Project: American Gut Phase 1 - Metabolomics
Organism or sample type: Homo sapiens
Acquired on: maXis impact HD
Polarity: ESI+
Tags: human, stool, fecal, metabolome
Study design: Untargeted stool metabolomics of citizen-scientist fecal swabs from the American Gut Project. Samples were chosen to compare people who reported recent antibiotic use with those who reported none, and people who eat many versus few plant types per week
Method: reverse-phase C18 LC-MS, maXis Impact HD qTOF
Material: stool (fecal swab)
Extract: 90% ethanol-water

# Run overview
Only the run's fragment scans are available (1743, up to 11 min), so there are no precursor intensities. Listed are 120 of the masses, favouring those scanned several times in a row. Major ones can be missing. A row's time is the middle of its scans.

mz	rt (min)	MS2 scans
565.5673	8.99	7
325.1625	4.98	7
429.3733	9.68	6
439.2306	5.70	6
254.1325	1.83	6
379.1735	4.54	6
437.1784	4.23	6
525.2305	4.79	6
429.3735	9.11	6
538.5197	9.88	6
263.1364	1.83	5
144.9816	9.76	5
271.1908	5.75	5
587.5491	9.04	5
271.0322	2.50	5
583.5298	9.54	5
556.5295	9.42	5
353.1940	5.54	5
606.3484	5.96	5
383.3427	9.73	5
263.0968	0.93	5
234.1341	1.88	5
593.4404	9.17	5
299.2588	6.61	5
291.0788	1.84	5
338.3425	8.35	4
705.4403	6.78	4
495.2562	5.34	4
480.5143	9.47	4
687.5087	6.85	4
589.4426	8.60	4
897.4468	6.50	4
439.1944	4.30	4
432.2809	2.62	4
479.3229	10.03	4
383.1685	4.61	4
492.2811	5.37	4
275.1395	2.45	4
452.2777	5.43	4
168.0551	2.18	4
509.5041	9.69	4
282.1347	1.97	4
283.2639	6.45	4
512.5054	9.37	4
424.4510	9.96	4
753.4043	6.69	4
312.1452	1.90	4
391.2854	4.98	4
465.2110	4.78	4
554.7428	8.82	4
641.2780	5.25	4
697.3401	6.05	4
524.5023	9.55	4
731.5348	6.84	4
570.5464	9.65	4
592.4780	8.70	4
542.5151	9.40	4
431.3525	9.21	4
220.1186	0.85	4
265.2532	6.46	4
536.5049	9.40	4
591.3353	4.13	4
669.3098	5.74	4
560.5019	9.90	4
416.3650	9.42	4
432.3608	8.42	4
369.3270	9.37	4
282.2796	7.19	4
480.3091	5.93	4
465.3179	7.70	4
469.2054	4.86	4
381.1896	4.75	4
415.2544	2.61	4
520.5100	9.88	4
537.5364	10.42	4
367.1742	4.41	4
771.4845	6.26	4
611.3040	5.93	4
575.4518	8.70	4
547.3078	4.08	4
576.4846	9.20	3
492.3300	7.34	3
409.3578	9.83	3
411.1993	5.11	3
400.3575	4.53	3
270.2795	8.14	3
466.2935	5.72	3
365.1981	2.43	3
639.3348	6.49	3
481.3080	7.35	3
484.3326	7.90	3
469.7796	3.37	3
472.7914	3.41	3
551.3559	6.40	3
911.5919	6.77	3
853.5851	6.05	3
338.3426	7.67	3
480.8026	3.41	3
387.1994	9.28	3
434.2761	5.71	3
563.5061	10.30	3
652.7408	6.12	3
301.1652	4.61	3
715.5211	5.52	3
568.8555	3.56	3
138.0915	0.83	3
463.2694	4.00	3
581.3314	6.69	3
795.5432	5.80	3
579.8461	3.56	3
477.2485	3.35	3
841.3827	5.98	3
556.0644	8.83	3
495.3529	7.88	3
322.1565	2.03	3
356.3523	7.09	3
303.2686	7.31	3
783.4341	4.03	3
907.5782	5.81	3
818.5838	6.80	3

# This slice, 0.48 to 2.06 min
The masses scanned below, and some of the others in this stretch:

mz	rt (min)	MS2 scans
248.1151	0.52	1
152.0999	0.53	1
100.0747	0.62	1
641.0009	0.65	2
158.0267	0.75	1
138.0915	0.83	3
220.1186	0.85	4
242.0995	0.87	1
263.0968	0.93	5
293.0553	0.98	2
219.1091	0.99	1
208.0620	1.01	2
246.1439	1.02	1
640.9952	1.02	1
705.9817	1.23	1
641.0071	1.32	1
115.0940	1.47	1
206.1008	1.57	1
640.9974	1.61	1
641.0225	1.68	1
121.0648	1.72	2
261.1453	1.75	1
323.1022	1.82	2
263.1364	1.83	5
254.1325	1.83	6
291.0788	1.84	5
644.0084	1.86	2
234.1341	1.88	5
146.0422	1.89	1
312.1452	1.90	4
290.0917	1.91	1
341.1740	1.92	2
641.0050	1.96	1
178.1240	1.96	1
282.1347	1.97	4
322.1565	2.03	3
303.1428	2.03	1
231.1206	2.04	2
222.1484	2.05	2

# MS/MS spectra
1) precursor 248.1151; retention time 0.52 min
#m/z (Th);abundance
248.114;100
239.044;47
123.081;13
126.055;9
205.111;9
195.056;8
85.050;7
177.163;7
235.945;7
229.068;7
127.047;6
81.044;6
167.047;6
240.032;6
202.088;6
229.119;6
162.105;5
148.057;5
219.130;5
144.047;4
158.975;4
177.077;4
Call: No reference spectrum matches. No formula scored well. Fragments with one fitting formula: 126.055 C6H8NO2+, 123.081 C8H11O+.

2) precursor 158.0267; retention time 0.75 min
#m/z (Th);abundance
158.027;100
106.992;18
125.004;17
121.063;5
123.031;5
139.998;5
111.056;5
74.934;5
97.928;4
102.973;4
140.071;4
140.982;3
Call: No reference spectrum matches. No formula scored well.

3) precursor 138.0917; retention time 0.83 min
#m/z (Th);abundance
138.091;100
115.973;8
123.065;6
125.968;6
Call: Best ion formula, uncertain: C8H12NO+.

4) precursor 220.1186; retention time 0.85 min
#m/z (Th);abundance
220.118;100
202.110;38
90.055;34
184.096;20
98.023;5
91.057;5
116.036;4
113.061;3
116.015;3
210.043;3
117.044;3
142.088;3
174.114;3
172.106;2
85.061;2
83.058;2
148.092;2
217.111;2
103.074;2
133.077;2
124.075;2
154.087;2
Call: Ion formula C9H18NO5+; adduct and structure open. Confidence 0.98. Class: Organooxygen compounds. This scan alone may not settle the call.
Peak formulas, by exact mass:
- m/z 90.055 C3H8NO2+
- m/z 98.023 C4H4NO2+
- m/z 103.074 C5H11O2+
- m/z 113.061 C6H9O2+
- m/z 124.075 C7H10NO+
- m/z 154.087 C8H12NO2+
- m/z 184.096 C9H14NO3+ loss of 2 H2O
- m/z 220.118 C9H18NO5+ precursor

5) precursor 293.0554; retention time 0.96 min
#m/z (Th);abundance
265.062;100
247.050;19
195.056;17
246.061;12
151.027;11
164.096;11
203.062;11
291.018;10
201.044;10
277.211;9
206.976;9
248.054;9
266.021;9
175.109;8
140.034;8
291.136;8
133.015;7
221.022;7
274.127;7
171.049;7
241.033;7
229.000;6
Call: Best ion formula, uncertain: C16H9N2O4+. Confidence 0.61.
Peak formulas, by exact mass:
- m/z 265.062 C15H9N2O3+ loss of CO

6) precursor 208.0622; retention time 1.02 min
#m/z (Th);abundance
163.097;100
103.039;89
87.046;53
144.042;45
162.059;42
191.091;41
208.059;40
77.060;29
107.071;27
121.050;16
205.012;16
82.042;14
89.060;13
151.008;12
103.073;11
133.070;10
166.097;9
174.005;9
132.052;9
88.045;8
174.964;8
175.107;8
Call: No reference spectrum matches. No formula scored well. Fragments with one fitting formula: 107.071 C4H11O3+, 89.060 C4H9O2+, 77.060 C3H9O2+.

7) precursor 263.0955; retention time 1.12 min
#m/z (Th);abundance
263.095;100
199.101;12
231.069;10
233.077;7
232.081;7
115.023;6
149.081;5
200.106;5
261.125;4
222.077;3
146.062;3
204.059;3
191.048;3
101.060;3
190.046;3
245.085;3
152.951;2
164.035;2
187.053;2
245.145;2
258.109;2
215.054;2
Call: Best ion formula, uncertain: C12H15N4OS+.

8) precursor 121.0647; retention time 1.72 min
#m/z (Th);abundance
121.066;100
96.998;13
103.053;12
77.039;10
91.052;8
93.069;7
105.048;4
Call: Ion formula C8H9O+; adduct and structure open.

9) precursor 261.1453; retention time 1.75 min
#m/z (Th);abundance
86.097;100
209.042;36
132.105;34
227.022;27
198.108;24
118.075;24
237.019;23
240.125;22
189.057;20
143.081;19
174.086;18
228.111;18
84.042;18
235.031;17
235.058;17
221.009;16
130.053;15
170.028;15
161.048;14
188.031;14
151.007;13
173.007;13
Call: [M+H]+ of C11H20N2O5; a weak lead is gamma-Glutamylleucine, CC(C)CC(NC(=O)CCC(N)C(=O)O)C(=O)O or something close to it.

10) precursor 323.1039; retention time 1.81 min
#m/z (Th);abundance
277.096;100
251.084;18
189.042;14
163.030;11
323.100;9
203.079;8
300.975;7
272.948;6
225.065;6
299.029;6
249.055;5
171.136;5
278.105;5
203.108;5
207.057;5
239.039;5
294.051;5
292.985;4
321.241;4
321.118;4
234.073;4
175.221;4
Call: Reads as metal adduct ion. Confidence 0.51.

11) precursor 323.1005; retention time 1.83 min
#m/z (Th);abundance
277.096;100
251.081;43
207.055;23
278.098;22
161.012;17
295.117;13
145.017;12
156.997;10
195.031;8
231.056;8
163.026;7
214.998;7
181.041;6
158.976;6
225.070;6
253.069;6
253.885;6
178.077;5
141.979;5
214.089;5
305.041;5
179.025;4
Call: Best ion formula, uncertain: C11H20N2O7P+. This scan alone may not settle the call.

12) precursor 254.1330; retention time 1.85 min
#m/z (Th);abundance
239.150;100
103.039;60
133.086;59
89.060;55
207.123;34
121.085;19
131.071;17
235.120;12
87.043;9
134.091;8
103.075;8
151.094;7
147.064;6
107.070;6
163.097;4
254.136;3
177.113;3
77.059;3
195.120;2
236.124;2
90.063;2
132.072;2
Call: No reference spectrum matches. No formula scored well. Fragments with one fitting formula: 121.085 C5H13O3+, 107.070 C4H11O3+, 103.039 C4H7O3+, 89.060 C4H9O2+.

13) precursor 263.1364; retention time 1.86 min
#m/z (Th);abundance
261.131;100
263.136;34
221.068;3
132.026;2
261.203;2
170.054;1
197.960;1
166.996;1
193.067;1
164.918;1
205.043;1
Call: Best ion formula, uncertain: C12H20N2NaO3+. Another ion of the same compound would help confirm this.

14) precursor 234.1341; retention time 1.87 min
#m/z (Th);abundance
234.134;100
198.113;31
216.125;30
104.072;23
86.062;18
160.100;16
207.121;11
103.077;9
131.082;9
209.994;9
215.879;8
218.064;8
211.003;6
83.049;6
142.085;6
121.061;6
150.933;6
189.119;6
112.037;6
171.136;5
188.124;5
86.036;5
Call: [M+H]+ of C10H19NO5; best candidate, uncertain: Hopantenic acid, CC(C)(CO)C(O)C(=O)NCCCC(=O)O.

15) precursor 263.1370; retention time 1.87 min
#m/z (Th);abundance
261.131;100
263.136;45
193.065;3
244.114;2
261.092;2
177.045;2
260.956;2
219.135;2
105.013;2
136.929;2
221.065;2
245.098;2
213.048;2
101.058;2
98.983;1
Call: Best ion formula, uncertain: C12H20N2NaO3+. Another ion of the same compound would help confirm this.

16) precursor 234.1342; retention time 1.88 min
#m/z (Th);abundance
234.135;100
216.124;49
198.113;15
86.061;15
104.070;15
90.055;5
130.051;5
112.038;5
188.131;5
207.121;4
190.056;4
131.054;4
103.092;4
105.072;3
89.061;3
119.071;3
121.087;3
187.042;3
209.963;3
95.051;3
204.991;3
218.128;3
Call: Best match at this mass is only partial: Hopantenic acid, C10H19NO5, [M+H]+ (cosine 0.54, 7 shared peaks). Ranked ion formulas (unconfirmed): C10H20NO5+ 0.87. The first would be C10H19NO5 as [M+H]+. If C10H20NO5+: fragments: 216.124 C10H18NO4+, 198.113 C10H16NO3+, 119.071 C5H11O3+, 104.070 C4H10NO2+, 90.055 C3H8NO2+, 86.061 C4H8NO+. Neutral losses: H2O to 216.124, 2 H2O to 198.113.

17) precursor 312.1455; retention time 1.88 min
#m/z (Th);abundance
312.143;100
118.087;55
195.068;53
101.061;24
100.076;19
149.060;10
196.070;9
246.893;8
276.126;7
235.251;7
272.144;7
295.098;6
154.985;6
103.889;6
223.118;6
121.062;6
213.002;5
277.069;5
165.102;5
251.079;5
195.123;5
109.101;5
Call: Best ion formula, uncertain: C15H22NO6+. This scan alone may not settle the call. Confidence 0.75.
Peak formulas, by exact mass:
- m/z 100.076 C5H10NO+
- m/z 109.101 C8H13+
- m/z 118.087 C5H12NO2+
- m/z 149.060 C9H9O2+
- m/z 195.068 C13H9NO+•
- m/z 223.118 C9H19O6+ loss of C6H3N
- m/z 312.143 C15H22NO6+ precursor

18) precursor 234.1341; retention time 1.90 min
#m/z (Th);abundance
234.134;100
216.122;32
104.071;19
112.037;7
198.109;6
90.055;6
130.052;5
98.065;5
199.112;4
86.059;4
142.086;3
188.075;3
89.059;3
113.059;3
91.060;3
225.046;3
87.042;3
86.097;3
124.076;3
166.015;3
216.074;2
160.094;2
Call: [M+H]+ of C10H19NO5; a weak lead is Hopantenic acid, CC(C)(CO)C(O)C(=O)NCCCC(=O)O or something close to it. This scan alone may not settle the call. Confidence 0.52.
Chance of each structure for C10H19NO5 [M+H]+:
- Hopantenic acid, CC(C)(CO)C(O)C(=O)NCCCC(=O)O 0.32
- other 0.68
Peak formulas, by exact mass:
- m/z 86.097 C5H12N+
- m/z 89.059 C4H9O2+
- m/z 90.055 C3H8NO2+
- m/z 104.071 C4H10NO2+
- m/z 113.059 C6H9O2+
- m/z 124.076 C7H10NO+
- m/z 142.086 C7H12NO2+ loss of C3H8O3
- m/z 216.122 C10H18NO4+ loss of H2O
- m/z 234.134 C10H20NO5+ precursor

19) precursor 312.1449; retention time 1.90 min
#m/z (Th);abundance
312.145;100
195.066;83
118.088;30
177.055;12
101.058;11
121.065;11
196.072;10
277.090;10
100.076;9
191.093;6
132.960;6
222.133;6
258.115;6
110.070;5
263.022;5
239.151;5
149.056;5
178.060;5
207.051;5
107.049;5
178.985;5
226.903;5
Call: Best ion formula, uncertain: C15H22NO6+. This scan alone may not settle the call. Confidence 0.81.
Peak formulas, by exact mass:
- m/z 100.076 C5H10NO+
- m/z 107.049 C7H7O+
- m/z 121.065 C8H9O+
- m/z 177.055 C10H9O3+
- m/z 195.066 C10H11O4+
- m/z 312.145 C15H22NO6+ precursor

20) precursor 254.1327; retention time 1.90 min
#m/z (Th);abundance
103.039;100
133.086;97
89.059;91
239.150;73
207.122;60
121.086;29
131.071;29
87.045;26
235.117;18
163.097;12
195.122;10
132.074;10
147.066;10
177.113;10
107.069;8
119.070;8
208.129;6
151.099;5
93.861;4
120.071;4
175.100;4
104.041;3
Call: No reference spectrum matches. No formula scored well. Fragments with one fitting formula: 119.070 C5H11O3+, 103.039 C4H7O3+, 89.059 C4H9O2+.

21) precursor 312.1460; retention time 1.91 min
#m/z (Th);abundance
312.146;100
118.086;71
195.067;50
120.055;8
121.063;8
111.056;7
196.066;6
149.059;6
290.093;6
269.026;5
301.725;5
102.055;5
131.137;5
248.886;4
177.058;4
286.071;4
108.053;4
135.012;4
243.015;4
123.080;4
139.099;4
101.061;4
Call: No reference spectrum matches. Ranked ion formulas (unconfirmed): C16H18N5O2+ 0.36. Fragments with one fitting formula: 120.055 C6H6N3+, 118.086 C5H12NO2+, 102.055 C4H8NO2+.

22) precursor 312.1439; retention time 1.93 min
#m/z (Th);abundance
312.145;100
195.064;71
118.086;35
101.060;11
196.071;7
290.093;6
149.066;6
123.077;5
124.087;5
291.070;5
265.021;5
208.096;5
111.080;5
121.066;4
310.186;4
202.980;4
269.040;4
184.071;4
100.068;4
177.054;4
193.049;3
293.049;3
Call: Best ion formula, uncertain: C15H22NO6+. Confidence 0.67.
Peak formulas, by exact mass:
- m/z 101.060 C5H9O2+
- m/z 111.080 C7H11O+
- m/z 118.086 C5H12NO2+
- m/z 177.054 C10H9O3+
- m/z 193.049 C10H9O4+
- m/z 195.064 C10H11O4+
- m/z 208.096 C11H14NO3+
- m/z 312.145 C15H22NO6+ precursor

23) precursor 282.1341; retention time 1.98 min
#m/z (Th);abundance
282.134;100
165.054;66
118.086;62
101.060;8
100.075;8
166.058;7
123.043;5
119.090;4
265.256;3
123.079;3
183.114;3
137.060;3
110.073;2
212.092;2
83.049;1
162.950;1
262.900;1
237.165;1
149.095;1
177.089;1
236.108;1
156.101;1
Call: Best ion formula, uncertain: C14H20NO5+. Confidence 0.64.
Peak formulas, by exact mass:
- m/z 100.075 C5H10NO+
- m/z 101.060 C5H9O2+
- m/z 118.086 C5H12NO2+
- m/z 123.043 C7H7O2+
- m/z 165.054 C9H9O3+
- m/z 282.134 C14H20NO5+ precursor

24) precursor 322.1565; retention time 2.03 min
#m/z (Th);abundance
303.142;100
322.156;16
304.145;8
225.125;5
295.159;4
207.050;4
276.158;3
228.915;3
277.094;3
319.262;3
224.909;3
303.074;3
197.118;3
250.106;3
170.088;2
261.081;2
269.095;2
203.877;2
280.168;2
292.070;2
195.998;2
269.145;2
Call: Best ion formula, uncertain: C19H20N3O2+. This scan alone may not settle the call.

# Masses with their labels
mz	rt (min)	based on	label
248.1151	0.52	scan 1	unknown
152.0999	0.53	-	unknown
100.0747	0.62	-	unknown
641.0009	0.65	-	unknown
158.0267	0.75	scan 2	unknown
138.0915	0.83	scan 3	tentatively C8H12NO+
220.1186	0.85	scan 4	probably C9H18NO5+
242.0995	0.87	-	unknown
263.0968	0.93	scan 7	tentatively C12H15N4OS+
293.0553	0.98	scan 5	tentatively C16H9N2O4+
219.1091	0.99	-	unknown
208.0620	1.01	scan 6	unknown
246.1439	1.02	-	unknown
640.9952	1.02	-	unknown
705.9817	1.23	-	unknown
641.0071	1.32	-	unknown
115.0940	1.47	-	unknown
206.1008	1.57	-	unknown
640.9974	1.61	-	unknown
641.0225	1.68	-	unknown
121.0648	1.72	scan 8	probably C8H9O+
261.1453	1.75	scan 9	tentatively gamma-Glutamylleucine or an isomer, C11H20N2O5 [M+H]+
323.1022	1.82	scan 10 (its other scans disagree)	probably a metal adduct ion
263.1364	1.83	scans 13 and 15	tentatively C12H20N2NaO3+
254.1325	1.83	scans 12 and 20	unknown
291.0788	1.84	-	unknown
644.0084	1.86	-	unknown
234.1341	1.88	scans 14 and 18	tentatively Hopantenic acid, C10H19NO5 [M+H]+
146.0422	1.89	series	probably an ethoxylated polymer, in a series 44.026 Da apart in neutral mass
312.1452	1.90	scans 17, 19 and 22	tentatively C15H22NO6+
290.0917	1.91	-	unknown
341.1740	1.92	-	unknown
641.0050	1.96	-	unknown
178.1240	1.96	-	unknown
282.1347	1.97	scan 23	tentatively C14H20NO5+
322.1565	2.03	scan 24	tentatively C19H20N3O2+
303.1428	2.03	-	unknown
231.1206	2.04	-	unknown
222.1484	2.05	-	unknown